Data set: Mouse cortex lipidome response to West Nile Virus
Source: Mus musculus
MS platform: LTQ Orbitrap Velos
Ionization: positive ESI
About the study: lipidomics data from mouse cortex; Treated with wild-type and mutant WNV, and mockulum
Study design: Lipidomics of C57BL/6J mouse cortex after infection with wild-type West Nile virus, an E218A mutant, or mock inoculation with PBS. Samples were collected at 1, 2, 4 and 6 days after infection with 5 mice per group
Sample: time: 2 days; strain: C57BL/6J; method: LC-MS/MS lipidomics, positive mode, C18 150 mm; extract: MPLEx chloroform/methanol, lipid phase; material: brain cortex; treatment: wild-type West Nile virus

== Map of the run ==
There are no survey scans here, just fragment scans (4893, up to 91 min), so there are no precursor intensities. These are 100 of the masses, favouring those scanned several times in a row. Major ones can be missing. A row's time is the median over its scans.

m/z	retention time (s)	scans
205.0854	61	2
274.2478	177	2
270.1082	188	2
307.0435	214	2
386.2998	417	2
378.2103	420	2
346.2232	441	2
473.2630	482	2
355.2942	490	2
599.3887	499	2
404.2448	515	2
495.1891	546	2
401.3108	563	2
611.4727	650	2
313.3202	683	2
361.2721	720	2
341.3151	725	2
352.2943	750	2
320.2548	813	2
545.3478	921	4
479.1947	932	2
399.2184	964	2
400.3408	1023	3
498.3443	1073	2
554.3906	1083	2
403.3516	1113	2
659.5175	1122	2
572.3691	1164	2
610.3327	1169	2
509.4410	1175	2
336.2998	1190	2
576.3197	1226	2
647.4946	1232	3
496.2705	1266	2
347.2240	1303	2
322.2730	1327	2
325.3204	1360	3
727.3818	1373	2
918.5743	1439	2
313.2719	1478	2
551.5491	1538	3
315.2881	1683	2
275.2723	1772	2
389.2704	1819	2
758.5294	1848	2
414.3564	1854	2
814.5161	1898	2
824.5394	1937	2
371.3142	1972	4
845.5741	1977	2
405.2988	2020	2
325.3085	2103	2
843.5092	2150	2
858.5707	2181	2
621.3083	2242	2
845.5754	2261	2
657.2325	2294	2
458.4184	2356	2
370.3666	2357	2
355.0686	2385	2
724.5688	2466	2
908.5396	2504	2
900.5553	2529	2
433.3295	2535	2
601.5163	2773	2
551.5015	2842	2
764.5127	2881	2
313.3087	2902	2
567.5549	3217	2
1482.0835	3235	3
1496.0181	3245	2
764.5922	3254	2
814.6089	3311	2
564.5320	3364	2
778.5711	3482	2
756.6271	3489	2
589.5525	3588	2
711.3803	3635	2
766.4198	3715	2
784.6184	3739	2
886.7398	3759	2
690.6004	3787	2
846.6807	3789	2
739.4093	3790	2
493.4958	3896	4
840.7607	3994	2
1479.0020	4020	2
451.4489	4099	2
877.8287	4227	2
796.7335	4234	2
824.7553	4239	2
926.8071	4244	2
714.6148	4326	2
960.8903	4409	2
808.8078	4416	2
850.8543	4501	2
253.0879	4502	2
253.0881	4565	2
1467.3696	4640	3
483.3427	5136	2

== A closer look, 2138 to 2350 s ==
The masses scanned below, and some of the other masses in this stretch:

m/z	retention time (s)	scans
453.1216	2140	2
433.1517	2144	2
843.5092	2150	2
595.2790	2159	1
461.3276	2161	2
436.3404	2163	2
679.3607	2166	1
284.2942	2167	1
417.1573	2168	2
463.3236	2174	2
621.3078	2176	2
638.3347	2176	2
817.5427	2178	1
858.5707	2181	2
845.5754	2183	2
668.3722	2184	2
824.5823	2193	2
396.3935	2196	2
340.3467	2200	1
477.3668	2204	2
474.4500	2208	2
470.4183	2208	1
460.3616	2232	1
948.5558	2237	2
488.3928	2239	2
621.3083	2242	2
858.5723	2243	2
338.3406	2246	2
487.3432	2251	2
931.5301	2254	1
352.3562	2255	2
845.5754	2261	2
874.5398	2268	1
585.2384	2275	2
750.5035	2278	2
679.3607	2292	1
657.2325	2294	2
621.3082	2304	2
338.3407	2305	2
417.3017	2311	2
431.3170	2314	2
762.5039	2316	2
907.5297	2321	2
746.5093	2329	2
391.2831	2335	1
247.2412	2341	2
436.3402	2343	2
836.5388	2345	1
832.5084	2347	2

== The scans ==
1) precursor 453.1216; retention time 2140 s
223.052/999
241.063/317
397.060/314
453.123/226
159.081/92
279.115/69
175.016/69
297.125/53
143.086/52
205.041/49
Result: Neutral losses: C4H8 to 397.060. Fragments with one fitting formula: 143.086 C11H11+. Tentative formulas, best first: C20H26N2O6PS+, score 0.13.

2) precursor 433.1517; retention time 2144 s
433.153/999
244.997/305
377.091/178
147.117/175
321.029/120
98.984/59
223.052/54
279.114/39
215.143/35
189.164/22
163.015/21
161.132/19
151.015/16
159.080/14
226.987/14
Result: Neutral losses: C4H8 to 377.091. Fragments with one fitting formula: 161.132 C12H17+, 147.117 C11H15+. Tentative formulas, best first: C19H31O7P2+, score 0.26.

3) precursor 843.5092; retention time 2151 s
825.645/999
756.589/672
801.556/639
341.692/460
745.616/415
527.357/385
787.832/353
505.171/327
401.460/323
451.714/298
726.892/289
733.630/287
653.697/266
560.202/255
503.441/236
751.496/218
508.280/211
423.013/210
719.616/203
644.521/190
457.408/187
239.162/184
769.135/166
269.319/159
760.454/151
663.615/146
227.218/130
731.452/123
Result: Best ion formula, uncertain: C48H76O10P+. This ion alone may not settle the call.

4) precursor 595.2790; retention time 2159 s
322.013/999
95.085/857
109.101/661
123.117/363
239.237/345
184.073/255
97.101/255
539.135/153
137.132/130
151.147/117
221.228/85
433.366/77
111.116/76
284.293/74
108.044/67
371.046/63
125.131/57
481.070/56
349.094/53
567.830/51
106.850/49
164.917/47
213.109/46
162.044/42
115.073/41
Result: Fragments with one fitting formula: 151.147 C11H19+, 137.132 C10H17+, 123.117 C9H15+, 111.116 C8H15+, 109.101 C8H13+, 97.101 C7H13+, 95.085 C7H11+. Tentative formulas, best first: C36H39N2O6+, score 0.08.

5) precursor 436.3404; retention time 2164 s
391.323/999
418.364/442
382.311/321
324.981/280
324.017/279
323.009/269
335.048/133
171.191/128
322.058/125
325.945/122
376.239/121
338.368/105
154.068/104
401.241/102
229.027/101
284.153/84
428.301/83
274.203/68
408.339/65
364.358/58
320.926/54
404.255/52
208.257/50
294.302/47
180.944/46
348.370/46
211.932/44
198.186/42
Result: Best ion formula, uncertain: C26H46NO4+. Some main peaks are unassigned, so the spectrum may be mixed.

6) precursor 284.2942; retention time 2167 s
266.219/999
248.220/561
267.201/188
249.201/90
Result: Best ion formula, uncertain: C18H38NO+. Some main peaks are unassigned, so the spectrum may be mixed.

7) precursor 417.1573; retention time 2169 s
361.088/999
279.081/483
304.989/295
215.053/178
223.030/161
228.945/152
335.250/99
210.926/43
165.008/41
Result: Best ion formula, uncertain: C19H31O6P2+. A better scan would help confirm this. Some main peaks are unassigned, so the spectrum may be mixed.

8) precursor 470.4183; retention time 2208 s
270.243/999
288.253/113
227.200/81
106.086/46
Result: The ion is C28H56NO4+. Class: Fatty Acyls.
Fragment ions:
- m/z 106.086 C4H12NO2+
- m/z 227.200 C14H27O2+
- m/z 270.243 C16H32NO2+
- m/z 288.253 C16H34NO3+

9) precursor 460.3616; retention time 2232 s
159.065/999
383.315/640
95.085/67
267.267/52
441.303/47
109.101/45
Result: The ion is C25H50NO6+. Class: Glycerolipids.
Fragment ions:
- m/z 95.085 C7H11+
- m/z 109.101 C8H13+
- m/z 159.065 C7H11O4+
- m/z 267.267 C18H35O+
- m/z 383.315 C23H43O4+ loss of C2H7NO2

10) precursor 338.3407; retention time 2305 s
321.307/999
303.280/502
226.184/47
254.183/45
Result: The ion is C22H44NO+. A better scan would help confirm this. Some main peaks are unassigned, so the spectrum may be mixed.

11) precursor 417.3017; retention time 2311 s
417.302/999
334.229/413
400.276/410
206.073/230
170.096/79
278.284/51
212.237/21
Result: Neutral losses: NH3 to 400.276. Fragments with one fitting formula: 170.096 C12H12N+. Tentative formulas, best first: C26H42ClN2+, score 0.42.

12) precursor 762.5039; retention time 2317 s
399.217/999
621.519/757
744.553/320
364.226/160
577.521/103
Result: Tentatively the lipid PA 40:8 (C43H69O8P, [M+NH4]+).
Fragment ions:
- m/z 399.217 C24H31O5+
- m/z 577.521 C40H67NO+•

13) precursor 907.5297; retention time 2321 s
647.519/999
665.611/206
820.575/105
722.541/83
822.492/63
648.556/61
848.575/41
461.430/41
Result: Best ion formula, uncertain: C49H80O13P+. A better scan would help confirm this.
Fragment ions:
- m/z 647.519 C47H67O+

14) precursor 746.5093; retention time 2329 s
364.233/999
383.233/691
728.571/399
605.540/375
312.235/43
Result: Best ion formula, uncertain: C43H73NO7P+. A better scan would help confirm this.

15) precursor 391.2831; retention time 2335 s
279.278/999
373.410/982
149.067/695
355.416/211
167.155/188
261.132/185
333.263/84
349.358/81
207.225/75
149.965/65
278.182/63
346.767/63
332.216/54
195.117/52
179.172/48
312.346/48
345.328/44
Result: Best ion formula, uncertain: C24H39O4+. A better scan would help confirm this. Some main peaks are unassigned, so the spectrum may be mixed.

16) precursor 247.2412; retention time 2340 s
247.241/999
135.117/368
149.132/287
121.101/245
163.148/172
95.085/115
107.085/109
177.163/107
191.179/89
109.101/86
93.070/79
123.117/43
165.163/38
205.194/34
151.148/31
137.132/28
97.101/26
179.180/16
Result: The ion is C18H31+.
Fragment ions:
- m/z 93.070 C7H9+
- m/z 95.085 C7H11+
- m/z 97.101 C7H13+
- m/z 107.085 C8H11+
- m/z 109.101 C8H13+
- m/z 121.101 C9H13+
- m/z 123.117 C9H15+
- m/z 135.117 C10H15+
- m/z 137.132 C10H17+
- m/z 149.132 C11H17+ loss of C7H14
- m/z 151.148 C11H19+ loss of C7H12
- m/z 163.148 C12H19+ loss of C6H12
- m/z 165.163 C12H21+ loss of C6H10
- m/z 177.163 C13H21+ loss of C5H10
- m/z 179.180 C13H23+ loss of C5H8
- m/z 191.179 C14H23+ loss of C4H8
- m/z 205.194 C15H25+ loss of C3H6
- m/z 247.241 C18H31+ (precursor)

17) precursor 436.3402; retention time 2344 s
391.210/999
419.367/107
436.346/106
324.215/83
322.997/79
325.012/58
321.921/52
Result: Best ion formula, uncertain: C26H46NO4+. A better scan would help confirm this. Some main peaks are unassigned, so the spectrum may be mixed.

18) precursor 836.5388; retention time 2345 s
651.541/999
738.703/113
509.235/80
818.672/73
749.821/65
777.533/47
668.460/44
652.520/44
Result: Best ion formula, uncertain: C46H79NO10P+.

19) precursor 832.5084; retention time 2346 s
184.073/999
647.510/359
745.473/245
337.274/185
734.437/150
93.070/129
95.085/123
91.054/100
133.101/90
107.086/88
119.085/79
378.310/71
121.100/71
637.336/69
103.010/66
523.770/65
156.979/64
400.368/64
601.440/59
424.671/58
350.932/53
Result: C46H75NO10P+; most likely C46H74NO10P as [M+H]+. No structure assigned. Class: Glycerophospholipids.
Fragment ions:
- m/z 91.054 C7H7+
- m/z 93.070 C7H9+
- m/z 95.085 C7H11+
- m/z 107.086 C8H11+
- m/z 119.085 C9H11+
- m/z 121.100 C9H13+
- m/z 133.101 C10H13+
- m/z 184.073 C5H15NO4P+
- m/z 337.274 C21H37O3+
- m/z 734.437 C40H65NO9P+ loss of C6H10O

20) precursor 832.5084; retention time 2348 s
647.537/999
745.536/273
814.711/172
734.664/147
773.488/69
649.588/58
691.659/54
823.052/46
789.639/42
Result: The ion is C46H75NO10P+. A better scan would help confirm this.
Fragment ions:
- m/z 647.537 C44H71O3+

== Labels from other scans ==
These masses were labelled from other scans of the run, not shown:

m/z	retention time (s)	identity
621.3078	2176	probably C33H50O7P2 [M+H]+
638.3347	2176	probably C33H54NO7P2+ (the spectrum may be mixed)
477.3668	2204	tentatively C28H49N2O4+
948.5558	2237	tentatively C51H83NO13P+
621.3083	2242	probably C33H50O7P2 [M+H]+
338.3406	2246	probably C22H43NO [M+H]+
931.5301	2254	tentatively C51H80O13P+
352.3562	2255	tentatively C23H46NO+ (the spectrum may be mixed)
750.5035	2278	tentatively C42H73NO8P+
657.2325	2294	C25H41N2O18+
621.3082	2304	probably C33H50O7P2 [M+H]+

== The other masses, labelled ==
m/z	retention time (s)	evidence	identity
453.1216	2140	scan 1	unknown
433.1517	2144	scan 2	unknown
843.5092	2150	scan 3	tentatively C48H76O10P+
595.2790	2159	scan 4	unknown
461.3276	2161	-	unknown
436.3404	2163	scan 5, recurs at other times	tentatively C26H46NO4+ (the spectrum may be mixed) (perhaps background, or a peak's tail)
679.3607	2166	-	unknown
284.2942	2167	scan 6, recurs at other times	tentatively C18H38NO+ (the spectrum may be mixed) (perhaps background, or a peak's tail)
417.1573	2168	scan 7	tentatively C19H31O6P2+ (the spectrum may be mixed)
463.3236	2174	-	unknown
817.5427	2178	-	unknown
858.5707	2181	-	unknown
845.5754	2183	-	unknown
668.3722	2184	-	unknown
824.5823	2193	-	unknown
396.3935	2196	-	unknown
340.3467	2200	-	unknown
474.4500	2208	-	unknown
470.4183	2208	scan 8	C28H56NO4+
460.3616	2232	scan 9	C25H50NO6+
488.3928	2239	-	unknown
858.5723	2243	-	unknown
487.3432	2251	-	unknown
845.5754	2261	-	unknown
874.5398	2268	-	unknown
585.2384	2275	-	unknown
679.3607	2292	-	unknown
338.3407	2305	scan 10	probably C22H44NO+ (the spectrum may be mixed)
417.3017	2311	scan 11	unknown
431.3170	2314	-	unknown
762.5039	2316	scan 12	tentatively PA 40:8, C43H69O8P [M+NH4]+
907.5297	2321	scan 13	tentatively C49H80O13P+
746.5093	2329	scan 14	tentatively C43H73NO7P+
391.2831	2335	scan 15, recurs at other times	tentatively C24H39O4+ (the spectrum may be mixed) (perhaps background, or a peak's tail)
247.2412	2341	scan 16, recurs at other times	C18H31+ (perhaps background, or a peak's tail)
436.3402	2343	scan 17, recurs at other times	tentatively C26H46NO4+ (the spectrum may be mixed) (perhaps background, or a peak's tail)
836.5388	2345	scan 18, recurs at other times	tentatively C46H79NO10P+ (perhaps background, or a peak's tail)
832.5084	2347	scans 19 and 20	probably C46H74NO10P [M+H]+